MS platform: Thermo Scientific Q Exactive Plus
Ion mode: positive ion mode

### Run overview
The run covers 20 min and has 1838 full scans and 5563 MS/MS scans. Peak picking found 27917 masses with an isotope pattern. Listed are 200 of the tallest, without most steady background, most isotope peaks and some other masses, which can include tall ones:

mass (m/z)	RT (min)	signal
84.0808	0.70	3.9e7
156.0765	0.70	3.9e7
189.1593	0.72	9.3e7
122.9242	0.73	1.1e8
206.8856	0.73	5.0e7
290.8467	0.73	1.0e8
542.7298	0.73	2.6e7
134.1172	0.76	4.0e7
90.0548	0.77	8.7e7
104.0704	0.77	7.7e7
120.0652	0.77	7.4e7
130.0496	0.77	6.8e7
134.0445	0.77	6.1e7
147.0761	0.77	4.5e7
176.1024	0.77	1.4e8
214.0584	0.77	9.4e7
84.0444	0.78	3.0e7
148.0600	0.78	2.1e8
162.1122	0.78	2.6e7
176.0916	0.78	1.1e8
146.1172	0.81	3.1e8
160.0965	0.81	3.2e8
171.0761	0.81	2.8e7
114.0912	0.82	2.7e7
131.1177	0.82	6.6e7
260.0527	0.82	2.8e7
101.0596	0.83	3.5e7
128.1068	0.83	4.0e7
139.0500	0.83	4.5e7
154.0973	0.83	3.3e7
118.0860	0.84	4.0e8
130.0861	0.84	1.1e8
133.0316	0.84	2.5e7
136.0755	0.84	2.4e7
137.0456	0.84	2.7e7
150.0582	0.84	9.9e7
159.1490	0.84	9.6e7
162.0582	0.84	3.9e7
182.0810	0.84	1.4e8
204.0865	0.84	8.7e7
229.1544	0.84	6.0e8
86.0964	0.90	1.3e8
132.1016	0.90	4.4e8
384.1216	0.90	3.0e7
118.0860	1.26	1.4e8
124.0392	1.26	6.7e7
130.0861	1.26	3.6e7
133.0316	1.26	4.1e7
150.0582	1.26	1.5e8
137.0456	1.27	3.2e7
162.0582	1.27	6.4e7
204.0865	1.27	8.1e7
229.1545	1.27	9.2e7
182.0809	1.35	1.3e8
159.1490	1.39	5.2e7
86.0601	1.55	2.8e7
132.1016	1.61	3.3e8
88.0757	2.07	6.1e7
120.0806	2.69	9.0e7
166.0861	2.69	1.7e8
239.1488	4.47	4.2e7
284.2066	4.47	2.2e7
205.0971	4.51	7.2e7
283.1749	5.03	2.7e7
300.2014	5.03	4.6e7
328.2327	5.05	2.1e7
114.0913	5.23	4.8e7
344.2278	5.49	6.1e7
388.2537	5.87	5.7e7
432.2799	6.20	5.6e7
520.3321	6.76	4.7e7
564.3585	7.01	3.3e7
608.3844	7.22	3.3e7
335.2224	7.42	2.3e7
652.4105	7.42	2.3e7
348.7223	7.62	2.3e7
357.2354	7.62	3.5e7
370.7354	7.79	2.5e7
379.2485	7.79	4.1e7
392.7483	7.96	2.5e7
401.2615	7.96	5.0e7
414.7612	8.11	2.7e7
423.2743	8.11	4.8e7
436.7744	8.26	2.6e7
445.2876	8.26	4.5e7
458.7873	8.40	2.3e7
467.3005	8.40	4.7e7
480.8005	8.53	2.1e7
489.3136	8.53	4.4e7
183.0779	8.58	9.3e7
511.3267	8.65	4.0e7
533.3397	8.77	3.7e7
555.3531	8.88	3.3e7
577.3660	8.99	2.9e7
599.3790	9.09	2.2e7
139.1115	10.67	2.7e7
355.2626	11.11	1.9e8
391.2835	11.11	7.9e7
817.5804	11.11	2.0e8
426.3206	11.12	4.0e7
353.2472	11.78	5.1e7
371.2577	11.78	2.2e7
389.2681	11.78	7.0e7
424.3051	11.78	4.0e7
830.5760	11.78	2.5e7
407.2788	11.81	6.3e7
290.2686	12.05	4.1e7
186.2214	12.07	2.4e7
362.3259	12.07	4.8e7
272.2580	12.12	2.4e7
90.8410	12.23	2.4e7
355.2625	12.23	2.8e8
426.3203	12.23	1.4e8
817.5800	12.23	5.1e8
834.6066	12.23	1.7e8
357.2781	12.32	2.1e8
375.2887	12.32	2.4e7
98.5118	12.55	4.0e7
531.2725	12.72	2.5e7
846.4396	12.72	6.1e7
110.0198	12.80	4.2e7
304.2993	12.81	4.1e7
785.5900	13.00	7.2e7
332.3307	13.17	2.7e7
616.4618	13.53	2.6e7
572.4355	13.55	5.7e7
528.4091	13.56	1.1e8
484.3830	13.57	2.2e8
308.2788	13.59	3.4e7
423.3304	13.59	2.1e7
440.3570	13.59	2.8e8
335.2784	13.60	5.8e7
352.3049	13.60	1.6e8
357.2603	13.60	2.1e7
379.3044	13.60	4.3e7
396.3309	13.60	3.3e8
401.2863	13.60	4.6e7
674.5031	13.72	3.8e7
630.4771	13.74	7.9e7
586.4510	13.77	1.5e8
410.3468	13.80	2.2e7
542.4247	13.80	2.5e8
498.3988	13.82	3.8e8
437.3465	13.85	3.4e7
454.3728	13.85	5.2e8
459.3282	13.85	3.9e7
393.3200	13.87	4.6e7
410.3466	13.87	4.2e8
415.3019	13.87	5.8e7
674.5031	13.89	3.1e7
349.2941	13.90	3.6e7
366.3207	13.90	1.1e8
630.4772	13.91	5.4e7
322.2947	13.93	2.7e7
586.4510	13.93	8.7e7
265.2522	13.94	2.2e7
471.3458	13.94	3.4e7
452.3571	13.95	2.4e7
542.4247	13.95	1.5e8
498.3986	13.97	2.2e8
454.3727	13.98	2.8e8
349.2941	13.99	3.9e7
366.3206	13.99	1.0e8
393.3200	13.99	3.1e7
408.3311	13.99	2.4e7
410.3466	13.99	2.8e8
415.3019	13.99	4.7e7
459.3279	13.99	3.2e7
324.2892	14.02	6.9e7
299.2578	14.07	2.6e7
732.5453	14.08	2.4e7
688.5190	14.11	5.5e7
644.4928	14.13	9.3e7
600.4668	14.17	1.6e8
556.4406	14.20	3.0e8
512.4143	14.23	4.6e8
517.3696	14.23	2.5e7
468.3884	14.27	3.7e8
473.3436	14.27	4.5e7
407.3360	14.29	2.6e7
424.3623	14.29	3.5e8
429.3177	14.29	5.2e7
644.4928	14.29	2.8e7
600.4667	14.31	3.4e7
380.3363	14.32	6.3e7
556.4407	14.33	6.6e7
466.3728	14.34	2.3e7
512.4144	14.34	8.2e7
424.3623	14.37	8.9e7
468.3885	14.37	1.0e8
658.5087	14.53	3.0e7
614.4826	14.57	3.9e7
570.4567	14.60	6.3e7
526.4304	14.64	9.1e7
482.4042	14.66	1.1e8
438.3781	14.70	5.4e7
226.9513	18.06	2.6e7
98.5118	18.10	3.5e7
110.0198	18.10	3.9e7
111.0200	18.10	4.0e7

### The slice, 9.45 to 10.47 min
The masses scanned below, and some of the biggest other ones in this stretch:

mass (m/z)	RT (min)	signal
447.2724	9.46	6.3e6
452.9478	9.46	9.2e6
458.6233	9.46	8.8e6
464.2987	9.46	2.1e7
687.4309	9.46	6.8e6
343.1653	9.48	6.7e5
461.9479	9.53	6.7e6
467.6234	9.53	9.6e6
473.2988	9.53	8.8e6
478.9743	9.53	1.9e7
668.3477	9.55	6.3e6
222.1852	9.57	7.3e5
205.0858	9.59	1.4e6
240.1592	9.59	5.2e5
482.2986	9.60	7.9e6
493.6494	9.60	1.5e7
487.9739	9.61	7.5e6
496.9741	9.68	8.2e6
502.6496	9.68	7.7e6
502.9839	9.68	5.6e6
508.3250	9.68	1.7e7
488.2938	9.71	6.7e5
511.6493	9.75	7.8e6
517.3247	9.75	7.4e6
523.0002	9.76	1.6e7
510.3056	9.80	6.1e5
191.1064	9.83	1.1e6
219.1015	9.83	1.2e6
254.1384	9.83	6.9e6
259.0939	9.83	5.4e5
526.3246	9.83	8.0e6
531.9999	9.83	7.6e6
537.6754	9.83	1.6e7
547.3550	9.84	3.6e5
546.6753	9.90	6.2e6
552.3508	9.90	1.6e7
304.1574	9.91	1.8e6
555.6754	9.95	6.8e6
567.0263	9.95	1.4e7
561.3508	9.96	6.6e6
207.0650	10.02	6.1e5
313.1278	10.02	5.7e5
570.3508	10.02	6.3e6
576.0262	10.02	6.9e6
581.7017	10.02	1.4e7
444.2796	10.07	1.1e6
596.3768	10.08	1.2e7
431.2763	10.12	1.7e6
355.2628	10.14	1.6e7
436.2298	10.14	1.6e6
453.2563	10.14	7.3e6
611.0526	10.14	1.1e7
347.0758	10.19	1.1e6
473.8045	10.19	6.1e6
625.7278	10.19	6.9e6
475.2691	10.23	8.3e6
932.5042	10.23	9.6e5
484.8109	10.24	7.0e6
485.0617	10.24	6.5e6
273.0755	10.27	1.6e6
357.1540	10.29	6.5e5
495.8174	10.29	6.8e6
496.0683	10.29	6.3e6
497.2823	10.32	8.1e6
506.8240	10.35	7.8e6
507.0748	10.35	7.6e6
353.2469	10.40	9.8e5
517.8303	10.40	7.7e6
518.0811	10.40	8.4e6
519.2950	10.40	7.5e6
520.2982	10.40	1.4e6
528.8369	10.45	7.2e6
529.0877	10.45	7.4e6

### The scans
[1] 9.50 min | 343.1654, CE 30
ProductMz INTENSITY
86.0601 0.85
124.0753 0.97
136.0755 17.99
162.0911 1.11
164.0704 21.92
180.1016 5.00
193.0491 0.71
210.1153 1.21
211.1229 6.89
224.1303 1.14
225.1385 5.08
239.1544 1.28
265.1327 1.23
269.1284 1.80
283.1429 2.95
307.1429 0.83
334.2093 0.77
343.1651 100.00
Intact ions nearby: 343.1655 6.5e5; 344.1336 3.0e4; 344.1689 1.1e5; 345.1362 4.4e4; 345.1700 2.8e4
Ion formula C19H23N2O4+; adduct and structure open. Possibly formed in the source.
Assigned peaks:
  m/z 124.0753 C7H10NO+
  m/z 136.0755 C8H10NO+
  m/z 162.0911 C10H12NO+
  m/z 164.0704 C9H10NO2+
  m/z 180.1016 C10H14NO2+
  m/z 211.1229 C14H15N2+
  m/z 225.1385 C15H17N2+
  m/z 239.1544 C16H19N2+
  m/z 265.1327 C17H17N2O+ loss of C2H6O3
  m/z 269.1284 C16H17N2O2+ loss of C3H6O2
  m/z 283.1429 C17H19N2O2+ loss of C2H4O2
  m/z 343.1651 C19H23N2O4+ (precursor)

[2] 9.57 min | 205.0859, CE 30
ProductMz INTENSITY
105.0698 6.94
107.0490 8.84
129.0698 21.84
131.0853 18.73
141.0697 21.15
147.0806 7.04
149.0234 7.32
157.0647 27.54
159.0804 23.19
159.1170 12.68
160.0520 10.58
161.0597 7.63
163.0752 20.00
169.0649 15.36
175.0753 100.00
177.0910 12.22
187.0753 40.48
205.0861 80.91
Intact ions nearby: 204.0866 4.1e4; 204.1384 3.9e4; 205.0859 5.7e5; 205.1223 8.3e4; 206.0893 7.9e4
Ion formula C12H13O3+; adduct and structure open.
Assigned peaks:
  m/z 105.0698 C8H9+
  m/z 107.0490 C7H7O+ loss of C5H6O2
  m/z 129.0698 C10H9+ loss of C2H4O3
  m/z 131.0853 C10H11+ loss of C2H2O3
  m/z 141.0697 C11H9+ loss of CH2O2 + H2O
  m/z 147.0806 C10H11O+ loss of C2H2O2
  m/z 149.0234 C8H5O3+ loss of C4H8
  m/z 157.0647 C11H9O+ loss of CH4O2
  m/z 159.0804 C11H11O+ loss of CH2O2
  m/z 160.0520 C10H8O2+•
  m/z 161.0597 C10H9O2+ loss of C2H4O
  m/z 163.0752 C10H11O2+ loss of C2H2O
  m/z 169.0649 C12H9O+ loss of 2 H2O
  m/z 175.0753 C11H11O2+ loss of CH2O
  m/z 177.0910 C11H13O2+ loss of CO
  m/z 187.0753 C12H11O2+ loss of H2O
  m/z 205.0861 C12H13O3+ (precursor)

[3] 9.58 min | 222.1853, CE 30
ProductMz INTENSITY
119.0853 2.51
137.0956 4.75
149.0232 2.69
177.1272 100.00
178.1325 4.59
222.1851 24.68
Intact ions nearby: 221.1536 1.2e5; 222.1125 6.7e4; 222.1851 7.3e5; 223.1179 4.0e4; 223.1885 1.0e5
Ion formula C14H24NO+; adduct and structure open.
Assigned peaks:
  m/z 137.0956 C9H13O+ loss of C5H11N
  m/z 177.1272 C12H17O+ loss of C2H7N
  m/z 222.1851 C14H24NO+ (precursor)

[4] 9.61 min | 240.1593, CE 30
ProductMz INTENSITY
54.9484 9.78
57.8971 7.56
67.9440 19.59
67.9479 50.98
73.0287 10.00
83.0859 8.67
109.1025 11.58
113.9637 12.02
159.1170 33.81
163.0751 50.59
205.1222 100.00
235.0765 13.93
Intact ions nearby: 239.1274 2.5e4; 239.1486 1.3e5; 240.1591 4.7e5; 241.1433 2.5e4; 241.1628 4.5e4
Best ion formula, uncertain: C13H22NO3+.
Assigned peaks:
  m/z 73.0287 C3H5O2+
  m/z 83.0859 C6H11+
  m/z 159.1170 C12H15+
  m/z 163.0751 C10H11O2+
  m/z 205.1222 C13H17O2+ loss of H2O + NH3

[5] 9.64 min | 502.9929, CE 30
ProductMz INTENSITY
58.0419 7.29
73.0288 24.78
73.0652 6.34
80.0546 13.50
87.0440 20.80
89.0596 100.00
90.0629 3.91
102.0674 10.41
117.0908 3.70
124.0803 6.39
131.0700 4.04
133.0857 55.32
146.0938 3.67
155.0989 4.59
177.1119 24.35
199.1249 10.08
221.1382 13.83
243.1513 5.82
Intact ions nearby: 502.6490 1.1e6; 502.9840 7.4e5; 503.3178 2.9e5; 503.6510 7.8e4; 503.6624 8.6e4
Low-mass fragments fit 133.0857 C6H13O3+, 89.0596 C4H9O2+, 87.0440 C4H7O2+, 73.0652 C4H9O+, 73.0288 C3H5O2+.

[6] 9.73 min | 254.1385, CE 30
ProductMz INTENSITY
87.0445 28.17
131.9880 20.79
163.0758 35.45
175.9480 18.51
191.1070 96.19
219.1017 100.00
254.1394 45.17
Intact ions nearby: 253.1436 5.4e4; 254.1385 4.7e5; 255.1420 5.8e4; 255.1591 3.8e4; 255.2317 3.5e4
Likely Ibuprofen carboxy acid, CC(Cc1ccc(C(C)C(=O)O)cc1)C(=O)O (C13H16O4, [M+NH4]+). Class: Phenylpropanoic acids.
Structure candidates for C13H16O4 [M+NH4]+, most likely first:
  Ibuprofen carboxy acid, CC(Cc1ccc(C(C)C(=O)O)cc1)C(=O)O: 88%
  none of these: 12%
Assigned peaks:
  m/z 87.0445 C4H7O2+
  m/z 163.0758 C10H11O2+ loss of C3H9NO2
  m/z 191.1070 C12H15O2+ loss of CH5NO2
  m/z 219.1017 C13H15O3+ loss of H2O + NH3
  m/z 254.1394 C13H20NO4+ (precursor)

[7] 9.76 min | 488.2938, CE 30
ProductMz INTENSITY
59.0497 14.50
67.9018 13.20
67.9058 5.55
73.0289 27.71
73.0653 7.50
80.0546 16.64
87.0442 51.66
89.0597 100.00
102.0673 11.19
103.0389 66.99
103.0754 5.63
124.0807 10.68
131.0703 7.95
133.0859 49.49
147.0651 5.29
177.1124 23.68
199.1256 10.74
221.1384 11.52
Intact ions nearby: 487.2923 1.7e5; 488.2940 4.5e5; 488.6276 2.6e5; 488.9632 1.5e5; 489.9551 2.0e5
Low-mass fragments fit 133.0859 C6H13O3+, 131.0703 C6H11O3+, 103.0754 C5H11O2+, 103.0389 C4H7O3+, 89.0597 C4H9O2+, 87.0442 C4H7O2+, 73.0653 C4H9O+, 73.0289 C3H5O2+, 59.0497 C3H7O+. The spectrum may be mixed.

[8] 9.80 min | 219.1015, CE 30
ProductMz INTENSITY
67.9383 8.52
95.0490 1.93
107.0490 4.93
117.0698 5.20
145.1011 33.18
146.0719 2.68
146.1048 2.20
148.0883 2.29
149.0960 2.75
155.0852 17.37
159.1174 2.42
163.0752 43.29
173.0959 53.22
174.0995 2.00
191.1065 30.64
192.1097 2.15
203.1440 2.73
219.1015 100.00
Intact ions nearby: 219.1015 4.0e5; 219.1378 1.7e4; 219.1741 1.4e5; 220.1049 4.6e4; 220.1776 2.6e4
Comes out with scan 6, which has this ion among its fragments, so it may be a piece broken off in the ion source. From this scan alone: Ion formula C13H15O3+; adduct and structure open. Class: Phenylpropanoic acids.
Assigned peaks:
  m/z 107.0490 C7H7O+
  m/z 117.0698 C9H9+
  m/z 145.1011 C11H13+ loss of C2H2O3
  m/z 149.0960 C10H13O+ loss of C3H2O2
  m/z 155.0852 C12H11+ loss of CH2O2 + H2O
  m/z 163.0752 C10H11O2+ loss of C3H4O
  m/z 173.0959 C12H13O+ loss of CH2O2
  m/z 191.1065 C12H15O2+ loss of CO
  m/z 219.1015 C13H15O3+ (precursor)

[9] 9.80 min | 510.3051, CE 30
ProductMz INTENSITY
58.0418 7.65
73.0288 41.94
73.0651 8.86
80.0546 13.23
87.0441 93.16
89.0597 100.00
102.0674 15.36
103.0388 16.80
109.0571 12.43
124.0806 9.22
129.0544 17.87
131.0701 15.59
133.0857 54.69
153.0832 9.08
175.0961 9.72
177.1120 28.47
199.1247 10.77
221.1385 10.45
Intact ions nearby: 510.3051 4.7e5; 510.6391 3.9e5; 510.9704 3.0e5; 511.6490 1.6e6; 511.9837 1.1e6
Low-mass fragments fit 133.0857 C6H13O3+, 131.0701 C6H11O3+, 129.0544 C6H9O3+, 103.0388 C4H7O3+, 89.0597 C4H9O2+, 87.0441 C4H7O2+, 73.0651 C4H9O+, 73.0288 C3H5O2+. The spectrum may be mixed.

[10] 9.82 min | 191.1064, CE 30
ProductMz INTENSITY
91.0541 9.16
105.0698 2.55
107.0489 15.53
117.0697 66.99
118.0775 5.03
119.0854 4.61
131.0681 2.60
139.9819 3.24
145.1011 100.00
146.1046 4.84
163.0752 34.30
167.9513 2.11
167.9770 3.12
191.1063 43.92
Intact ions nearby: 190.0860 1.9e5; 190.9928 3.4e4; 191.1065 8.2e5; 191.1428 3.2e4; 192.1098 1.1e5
Appears at about the same time as scan 6, whose fragments include this mass, so it may be a piece formed before the scan. Going by this scan only: Ion formula C12H15O2+; adduct and structure open. Possibly formed in the source.
Assigned peaks:
  m/z 91.0541 C7H7+
  m/z 107.0489 C7H7O+ loss of C5H8O
  m/z 117.0697 C9H9+ loss of C3H6O2
  m/z 119.0854 C9H11+ loss of C3H4O2
  m/z 145.1011 C11H13+ loss of CH2O2
  m/z 163.0752 C10H11O2+ loss of C2H4
  m/z 191.1063 C12H15O2+ (precursor)

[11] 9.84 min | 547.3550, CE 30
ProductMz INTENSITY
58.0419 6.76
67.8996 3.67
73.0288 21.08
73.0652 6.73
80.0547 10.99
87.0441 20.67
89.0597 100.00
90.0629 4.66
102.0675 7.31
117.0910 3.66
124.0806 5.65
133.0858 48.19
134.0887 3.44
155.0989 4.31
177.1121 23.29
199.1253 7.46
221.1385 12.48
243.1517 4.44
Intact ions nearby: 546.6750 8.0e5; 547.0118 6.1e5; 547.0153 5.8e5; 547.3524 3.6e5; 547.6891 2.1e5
Low-mass fragments fit 133.0858 C6H13O3+, 89.0597 C4H9O2+, 87.0441 C4H7O2+, 73.0652 C4H9O+, 73.0288 C3H5O2+. The spectrum may be mixed.

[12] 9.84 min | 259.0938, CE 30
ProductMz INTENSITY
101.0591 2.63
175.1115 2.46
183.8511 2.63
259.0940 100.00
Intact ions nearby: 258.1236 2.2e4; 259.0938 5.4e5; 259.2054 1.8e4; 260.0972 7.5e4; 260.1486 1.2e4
Appears at about the same time as scan 6, and the two masses fit one molecule, C13H16O4, as [M+NH4]+ there and [M+Na]+ here. That would make the ion C13H16NaO4+.
Assigned peaks:
  m/z 101.0591 C5H9O2+
  m/z 175.1115 C12H15O+ loss of CHNaO3
  m/z 259.0940 C13H16NaO4+ (precursor)

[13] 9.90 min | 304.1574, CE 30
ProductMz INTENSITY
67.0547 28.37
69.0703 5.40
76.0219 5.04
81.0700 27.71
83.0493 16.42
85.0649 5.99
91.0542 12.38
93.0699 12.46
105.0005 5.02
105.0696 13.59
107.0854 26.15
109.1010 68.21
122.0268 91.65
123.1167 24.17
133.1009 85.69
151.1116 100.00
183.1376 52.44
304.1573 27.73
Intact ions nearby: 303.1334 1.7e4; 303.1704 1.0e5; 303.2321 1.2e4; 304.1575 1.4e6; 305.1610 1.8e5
Likely formula C14H25NO4S ([M+H]+, ion C14H26NO4S+). Class: Carboxylic acids and derivatives.
Assigned peaks:
  m/z 67.0547 C5H7+
  m/z 69.0703 C5H9+
  m/z 76.0219 C2H6NS+
  m/z 81.0700 C6H9+
  m/z 83.0493 C5H7O+
  m/z 85.0649 C5H9O+
  m/z 91.0542 C7H7+
  m/z 93.0699 C7H9+
  m/z 105.0005 C3H5O2S+
  m/z 105.0696 C8H9+
  m/z 107.0854 C8H11+
  m/z 109.1010 C8H13+
  m/z 122.0268 C3H8NO2S+
  m/z 123.1167 C9H15+
  m/z 133.1009 C10H13+
  m/z 151.1116 C10H15O+
  m/z 183.1376 C11H19O2+
  m/z 304.1573 C14H26NO4S+ (precursor)

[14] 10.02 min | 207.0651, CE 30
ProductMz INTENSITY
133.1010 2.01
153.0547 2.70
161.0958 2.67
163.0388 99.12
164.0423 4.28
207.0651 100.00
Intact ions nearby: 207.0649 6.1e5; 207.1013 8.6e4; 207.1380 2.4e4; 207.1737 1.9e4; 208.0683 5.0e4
Ion formula C11H11O4+; adduct and structure open. This scan alone may not settle the call.
Assigned peaks:
  m/z 163.0388 C9H7O3+ loss of C2H4O
  m/z 207.0651 C11H11O4+ (precursor)

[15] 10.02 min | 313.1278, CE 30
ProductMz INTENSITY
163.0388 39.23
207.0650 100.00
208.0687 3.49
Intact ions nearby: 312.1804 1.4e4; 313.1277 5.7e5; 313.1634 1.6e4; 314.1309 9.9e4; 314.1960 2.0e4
Likely formula C15H20O7 ([M+H]+, ion C15H21O7+).
Structure candidates for C15H20O7 [M+H]+, most likely first:
  COC(=O)c1ccc(C(=O)OCCOCCOCCO)cc1 (in silico): 11%
  COC(=O)c1ccccc1C(=O)OCCOCCOCCO (in silico): 4%
  none of these: 85%
Assigned peaks:
  m/z 163.0388 C9H7O3+
  m/z 207.0650 C11H11O4+

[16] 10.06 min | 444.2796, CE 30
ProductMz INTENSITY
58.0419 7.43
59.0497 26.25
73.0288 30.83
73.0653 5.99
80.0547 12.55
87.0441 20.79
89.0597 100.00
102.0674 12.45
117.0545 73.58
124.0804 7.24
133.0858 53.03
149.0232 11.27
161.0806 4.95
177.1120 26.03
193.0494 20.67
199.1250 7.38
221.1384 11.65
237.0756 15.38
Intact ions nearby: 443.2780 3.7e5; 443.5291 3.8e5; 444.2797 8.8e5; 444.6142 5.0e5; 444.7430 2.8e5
Best ion formula, uncertain: C19H42NO10+. The spectrum may be mixed.
Assigned peaks:
  m/z 59.0497 C3H7O+
  m/z 73.0288 C3H5O2+
  m/z 73.0653 C4H9O+
  m/z 87.0441 C4H7O2+
  m/z 89.0597 C4H9O2+
  m/z 117.0545 C5H9O3+
  m/z 133.0858 C6H13O3+
  m/z 149.0232 C8H5O3+
  m/z 161.0806 C7H13O4+
  m/z 177.1120 C8H17O4+
  m/z 193.0494 C10H9O4+
  m/z 221.1384 C10H21O5+
  m/z 237.0756 C12H13O5+

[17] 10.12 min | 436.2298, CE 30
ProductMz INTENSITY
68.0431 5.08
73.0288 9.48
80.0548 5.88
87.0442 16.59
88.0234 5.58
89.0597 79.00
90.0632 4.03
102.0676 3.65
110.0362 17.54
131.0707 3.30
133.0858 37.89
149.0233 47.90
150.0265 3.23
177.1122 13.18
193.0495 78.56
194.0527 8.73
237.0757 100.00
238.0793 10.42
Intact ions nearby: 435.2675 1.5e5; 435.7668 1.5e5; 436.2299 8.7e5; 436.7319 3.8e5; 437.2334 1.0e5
Low-mass fragments fit 133.0858 C6H13O3+, 89.0597 C4H9O2+, 87.0442 C4H7O2+, 73.0288 C3H5O2+.

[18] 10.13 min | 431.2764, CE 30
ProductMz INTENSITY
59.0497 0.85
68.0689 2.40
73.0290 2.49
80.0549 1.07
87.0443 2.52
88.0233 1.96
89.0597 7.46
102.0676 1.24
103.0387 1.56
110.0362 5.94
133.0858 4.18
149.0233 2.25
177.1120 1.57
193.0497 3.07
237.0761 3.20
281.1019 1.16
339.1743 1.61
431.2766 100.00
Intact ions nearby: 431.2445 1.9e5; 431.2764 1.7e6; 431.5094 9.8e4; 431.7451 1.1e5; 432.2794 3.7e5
[M+Na]+ of C24H40O5: cholic acid, CC(CCC(=O)O)C1CCC2C3C(O)CC4CC(O)CCC4(C)C3CC(O)C12C, or an isomer much like it. Class: Steroids and steroid derivatives. This ion alone may not settle the call.
Assigned peaks:
  m/z 59.0497 C3H7O+
  m/z 73.0290 C3H5O2+
  m/z 87.0443 C4H7O2+
  m/z 103.0387 C4H7O3+
  m/z 110.0362 C6H6O2+•
  m/z 149.0233 C8H5O3+
  m/z 193.0497 C10H9O4+
  m/z 431.2766 C24H40NaO5+ (precursor)

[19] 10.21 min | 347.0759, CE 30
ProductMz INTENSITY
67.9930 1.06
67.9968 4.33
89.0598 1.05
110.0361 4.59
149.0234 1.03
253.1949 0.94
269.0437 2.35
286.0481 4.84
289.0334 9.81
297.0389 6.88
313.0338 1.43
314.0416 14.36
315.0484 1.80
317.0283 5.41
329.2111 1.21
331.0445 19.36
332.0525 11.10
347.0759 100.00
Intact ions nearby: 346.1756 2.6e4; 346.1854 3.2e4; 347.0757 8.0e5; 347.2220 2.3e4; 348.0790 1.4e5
Formula C17H14O8, ion [M+H]+. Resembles Axillarin (COc1c(O)cc2oc(-c3ccc(O)c(O)c3)c(OC)c(=O)c2c1O) but not peak for peak; possibly an isomer. (Flavonoids).
Assigned peaks:
  m/z 269.0437 C15H9O5+ loss of C2H6O3
  m/z 286.0481 C15H10O6+•
  m/z 289.0334 C14H9O7+ loss of C3H6O
  m/z 297.0389 C16H9O6+
  m/z 313.0338 C16H9O7+
  m/z 314.0416 C16H10O7+•
  m/z 315.0484 C16H11O7+ loss of CH4O
  m/z 317.0283 C15H9O8+ loss of C2H6
  m/z 331.0445 C16H11O8+ loss of CH4
  m/z 332.0525 C16H12O8+•
  m/z 347.0759 C17H15O8+ (precursor)

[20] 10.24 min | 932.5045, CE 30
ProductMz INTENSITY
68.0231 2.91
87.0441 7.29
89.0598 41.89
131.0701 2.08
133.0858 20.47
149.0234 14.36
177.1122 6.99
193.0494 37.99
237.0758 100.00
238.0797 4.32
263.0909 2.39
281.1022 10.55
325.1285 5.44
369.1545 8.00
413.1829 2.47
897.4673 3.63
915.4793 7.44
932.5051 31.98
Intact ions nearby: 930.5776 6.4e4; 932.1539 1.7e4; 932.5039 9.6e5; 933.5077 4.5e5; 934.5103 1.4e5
Low-mass fragments fit 133.0858 C6H13O3+, 89.0598 C4H9O2+, 87.0441 C4H7O2+.

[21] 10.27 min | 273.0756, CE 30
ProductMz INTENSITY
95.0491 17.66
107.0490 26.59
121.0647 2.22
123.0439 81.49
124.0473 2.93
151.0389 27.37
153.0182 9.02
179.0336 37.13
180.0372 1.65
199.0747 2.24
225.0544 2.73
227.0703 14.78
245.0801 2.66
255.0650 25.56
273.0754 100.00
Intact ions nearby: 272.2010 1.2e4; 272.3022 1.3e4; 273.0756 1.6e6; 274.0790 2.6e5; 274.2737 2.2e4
Tentatively BIDD:ER0071, O=C1c2c(O)cc(O)cc2OCC1c1ccc(O)cc1 (C15H12O5, [M+H]+). Class: Isoflavonoids.
Structure candidates for C15H12O5 [M+H]+, most likely first:
  BIDD:ER0071, O=C1c2c(O)cc(O)cc2OCC1c1ccc(O)cc1: 53%
  6-Hydroxydihydrodaidzein, O=C1c2cc(O)c(O)cc2OCC1c1ccc(O)cc1: 18%
  8-Hydroxydihydrodaidzein, O=C1c2ccc(O)c(O)c2OCC1c1ccc(O)cc1: 5%
  7,8-dihydroxy-3-(4-hydroxyphenyl)-3,4-dihydrochromen-2-one, O=C1Oc2c(ccc(O)c2O)CC1c1ccc(O)cc1: 4%
  none of these: 20%
Assigned peaks:
  m/z 95.0491 C6H7O+
  m/z 107.0490 C7H7O+
  m/z 123.0439 C7H7O2+
  m/z 151.0389 C8H7O3+
  m/z 153.0182 C7H5O4+
  m/z 179.0336 C9H7O4+ loss of C6H6O
  m/z 227.0703 C14H11O3+ loss of CH2O2
  m/z 255.0650 C15H11O4+ loss of H2O
  m/z 273.0754 C15H13O5+ (precursor)

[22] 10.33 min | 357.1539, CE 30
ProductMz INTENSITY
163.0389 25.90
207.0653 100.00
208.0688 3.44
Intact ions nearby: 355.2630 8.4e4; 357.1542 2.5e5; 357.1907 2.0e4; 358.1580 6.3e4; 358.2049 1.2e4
Likely formula C17H24O8 ([M+H]+, ion C17H25O8+).
Structure candidates for C17H24O8 [M+H]+, most likely first:
  COC(=O)c1ccc(C(=O)OCCOCCOCCOCCO)cc1 (in silico): 9%
  O=C(O)c1ccc2c(c1)OCCOCCOCCOCCOCCO2: 6%
  O=C(C=Cc1ccc(O)c(O)c1)OCCOCCOCCOCCO (in silico): 3%
  none of these: 82%
Assigned peaks:
  m/z 163.0389 C9H7O3+
  m/z 207.0653 C11H11O4+

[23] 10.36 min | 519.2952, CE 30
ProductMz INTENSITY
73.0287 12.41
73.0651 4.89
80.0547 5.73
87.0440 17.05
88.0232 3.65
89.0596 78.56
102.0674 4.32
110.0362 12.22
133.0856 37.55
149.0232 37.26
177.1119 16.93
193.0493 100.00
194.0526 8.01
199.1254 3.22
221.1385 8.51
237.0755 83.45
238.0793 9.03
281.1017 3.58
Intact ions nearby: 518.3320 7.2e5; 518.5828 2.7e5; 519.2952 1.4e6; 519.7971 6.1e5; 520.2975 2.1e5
Likely multiply charged ion. This ion alone may not settle the call.

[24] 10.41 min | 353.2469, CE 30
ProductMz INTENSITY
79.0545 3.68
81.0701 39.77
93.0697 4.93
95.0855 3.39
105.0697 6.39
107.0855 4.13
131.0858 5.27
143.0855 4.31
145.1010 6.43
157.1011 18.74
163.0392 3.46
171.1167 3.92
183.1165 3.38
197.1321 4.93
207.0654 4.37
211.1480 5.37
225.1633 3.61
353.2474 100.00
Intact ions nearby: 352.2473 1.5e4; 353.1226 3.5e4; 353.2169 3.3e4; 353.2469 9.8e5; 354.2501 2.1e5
Best ion formula, uncertain: C24H33O2+.
Assigned peaks:
  m/z 79.0545 C6H7+
  m/z 81.0701 C6H9+
  m/z 93.0697 C7H9+
  m/z 95.0855 C7H11+
  m/z 105.0697 C8H9+
  m/z 107.0855 C8H11+
  m/z 131.0858 C10H11+
  m/z 143.0855 C11H11+
  m/z 145.1010 C11H13+
  m/z 157.1011 C12H13+
  m/z 171.1167 C13H15+
  m/z 183.1165 C14H15+
  m/z 197.1321 C15H17+
  m/z 211.1480 C16H19+
  m/z 225.1633 C17H21+
  m/z 353.2474 C24H33O2+ (precursor)

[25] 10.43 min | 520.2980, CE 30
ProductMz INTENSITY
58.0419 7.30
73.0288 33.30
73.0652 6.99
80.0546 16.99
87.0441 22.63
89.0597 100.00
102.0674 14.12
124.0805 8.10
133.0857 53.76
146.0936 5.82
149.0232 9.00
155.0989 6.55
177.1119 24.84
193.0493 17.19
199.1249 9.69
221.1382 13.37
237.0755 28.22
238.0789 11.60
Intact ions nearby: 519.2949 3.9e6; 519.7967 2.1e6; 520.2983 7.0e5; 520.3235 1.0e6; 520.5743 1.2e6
Low-mass fragments fit 133.0857 C6H13O3+, 89.0597 C4H9O2+, 87.0441 C4H7O2+, 73.0652 C4H9O+, 73.0288 C3H5O2+. The spectrum may be mixed.

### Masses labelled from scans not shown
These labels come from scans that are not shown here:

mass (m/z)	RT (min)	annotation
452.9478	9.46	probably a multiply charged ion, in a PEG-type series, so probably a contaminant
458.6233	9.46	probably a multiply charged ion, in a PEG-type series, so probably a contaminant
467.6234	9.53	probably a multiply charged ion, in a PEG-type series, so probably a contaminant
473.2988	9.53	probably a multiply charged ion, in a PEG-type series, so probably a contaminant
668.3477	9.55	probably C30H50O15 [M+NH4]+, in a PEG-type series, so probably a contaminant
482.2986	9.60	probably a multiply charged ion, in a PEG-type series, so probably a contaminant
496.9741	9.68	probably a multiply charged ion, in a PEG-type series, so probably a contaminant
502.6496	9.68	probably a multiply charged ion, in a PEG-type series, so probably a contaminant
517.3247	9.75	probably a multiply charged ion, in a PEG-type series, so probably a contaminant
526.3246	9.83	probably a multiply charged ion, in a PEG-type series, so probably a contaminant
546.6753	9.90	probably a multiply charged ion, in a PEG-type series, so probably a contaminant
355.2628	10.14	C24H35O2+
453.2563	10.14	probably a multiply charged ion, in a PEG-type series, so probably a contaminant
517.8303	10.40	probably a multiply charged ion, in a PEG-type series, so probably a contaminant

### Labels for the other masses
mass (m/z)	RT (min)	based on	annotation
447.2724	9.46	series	probably a PEG-type polymer or detergent, in a series 44.026 Da apart in neutral mass
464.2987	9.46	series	probably a PEG-type polymer or detergent, in a series 44.026 Da apart in neutral mass
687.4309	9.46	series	probably a PEG-type polymer or detergent, in a series 44.026 Da apart in neutral mass
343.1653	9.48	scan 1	probably C19H23N2O4+
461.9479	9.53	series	probably a PEG-type polymer or detergent, in a series 44.026 Da apart in neutral mass
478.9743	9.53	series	probably a PEG-type polymer or detergent, in a series 44.026 Da apart in neutral mass
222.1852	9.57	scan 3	C14H24NO+
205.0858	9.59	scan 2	C12H13O3+
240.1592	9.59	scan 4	tentatively C13H22NO3+
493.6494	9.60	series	probably a PEG-type polymer or detergent, in a series 44.026 Da apart in neutral mass
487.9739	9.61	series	probably a PEG-type polymer or detergent, in a series 44.026 Da apart in neutral mass
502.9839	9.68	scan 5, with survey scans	probably an isotope peak of 502.6496
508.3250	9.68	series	probably a PEG-type polymer or detergent, in a series 44.026 Da apart in neutral mass
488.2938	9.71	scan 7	unlabelled
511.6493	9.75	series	probably a PEG-type polymer or detergent, in a series 44.026 Da apart in neutral mass
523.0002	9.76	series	probably a PEG-type polymer or detergent, in a series 44.026 Da apart in neutral mass
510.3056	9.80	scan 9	unlabelled
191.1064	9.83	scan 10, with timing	C12H15O2+, probably an in-source fragment of the molecule that gives 254.1384 (likely Ibuprofen carboxy acid)
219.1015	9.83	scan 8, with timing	C13H15O3+, probably an in-source fragment of the molecule that gives 254.1384 (likely Ibuprofen carboxy acid)
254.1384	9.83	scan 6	likely Ibuprofen carboxy acid, C13H16O4 [M+NH4]+
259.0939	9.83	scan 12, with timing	probably [M+Na]+ of the molecule that gives 254.1384 (likely Ibuprofen carboxy acid)
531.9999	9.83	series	probably a PEG-type polymer or detergent, in a series 44.026 Da apart in neutral mass
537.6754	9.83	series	probably a PEG-type polymer or detergent, in a series 44.026 Da apart in neutral mass
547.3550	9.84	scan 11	unlabelled
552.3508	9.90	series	probably a PEG-type polymer or detergent, in a series 44.026 Da apart in neutral mass
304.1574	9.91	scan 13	probably C14H25NO4S [M+H]+
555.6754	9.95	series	probably a PEG-type polymer or detergent, in a series 44.026 Da apart in neutral mass
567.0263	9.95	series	probably a PEG-type polymer or detergent, in a series 44.026 Da apart in neutral mass
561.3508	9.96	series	probably a PEG-type polymer or detergent, in a series 44.026 Da apart in neutral mass
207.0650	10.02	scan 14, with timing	C11H11O4+, probably an in-source fragment of the molecule that gives 313.1278 (C15H20O7)
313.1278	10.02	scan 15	probably C15H20O7 [M+H]+
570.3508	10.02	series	probably a PEG-type polymer or detergent, in a series 44.026 Da apart in neutral mass
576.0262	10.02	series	probably a PEG-type polymer or detergent, in a series 44.026 Da apart in neutral mass
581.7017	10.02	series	probably a PEG-type polymer or detergent, in a series 44.026 Da apart in neutral mass
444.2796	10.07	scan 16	tentatively C19H42NO10+ (the spectrum may be mixed)
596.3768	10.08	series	probably a PEG-type polymer or detergent, in a series 44.026 Da apart in neutral mass
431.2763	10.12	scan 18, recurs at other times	likely cholic acid or an isomer, C24H40O5 [M+Na]+ (perhaps background, or a peak's tail)
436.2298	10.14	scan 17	unlabelled
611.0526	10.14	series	probably a PEG-type polymer or detergent, in a series 44.026 Da apart in neutral mass
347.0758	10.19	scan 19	tentatively Axillarin or an isomer, C17H14O8 [M+H]+
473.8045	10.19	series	probably a PEG-type polymer or detergent, in a series 44.026 Da apart in neutral mass
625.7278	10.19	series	probably a PEG-type polymer or detergent, in a series 44.026 Da apart in neutral mass
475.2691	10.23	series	probably a PEG-type polymer or detergent, in a series 44.026 Da apart in neutral mass
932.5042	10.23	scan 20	unlabelled
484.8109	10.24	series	probably a PEG-type polymer or detergent, in a series 44.026 Da apart in neutral mass
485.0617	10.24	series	probably a PEG-type polymer or detergent, in a series 44.026 Da apart in neutral mass
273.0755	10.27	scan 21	tentatively BIDD:ER0071, C15H12O5 [M+H]+
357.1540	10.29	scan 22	probably C17H24O8 [M+H]+
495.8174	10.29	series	probably a PEG-type polymer or detergent, in a series 44.026 Da apart in neutral mass
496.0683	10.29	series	probably a PEG-type polymer or detergent, in a series 44.026 Da apart in neutral mass
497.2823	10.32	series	probably a PEG-type polymer or detergent, in a series 44.026 Da apart in neutral mass
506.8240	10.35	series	probably a PEG-type polymer or detergent, in a series 44.026 Da apart in neutral mass
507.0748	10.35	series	probably a PEG-type polymer or detergent, in a series 44.026 Da apart in neutral mass
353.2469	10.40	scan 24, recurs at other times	tentatively C24H33O2+ (perhaps background, or a peak's tail)
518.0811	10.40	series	probably a PEG-type polymer or detergent, in a series 44.026 Da apart in neutral mass
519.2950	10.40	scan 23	probably a multiply charged ion, in a PEG-type series, so probably a contaminant
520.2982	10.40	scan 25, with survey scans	probably an isotope peak of 519.2950
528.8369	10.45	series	probably a PEG-type polymer or detergent, in a series 44.026 Da apart in neutral mass
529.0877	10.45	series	probably a PEG-type polymer or detergent, in a series 44.026 Da apart in neutral mass

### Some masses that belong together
- At 9.83 min, 4 masses probably come from one molecule, likely Ibuprofen carboxy acid (C13H16O4): 254.1384 [M+NH4]+, 259.0939 [M+Na]+, 191.1064 fragment and 219.1015 fragment.
- At 10.02 min, 2 masses probably come from one molecule, C15H20O7: 313.1278 [M+H]+ and 207.0650 fragment.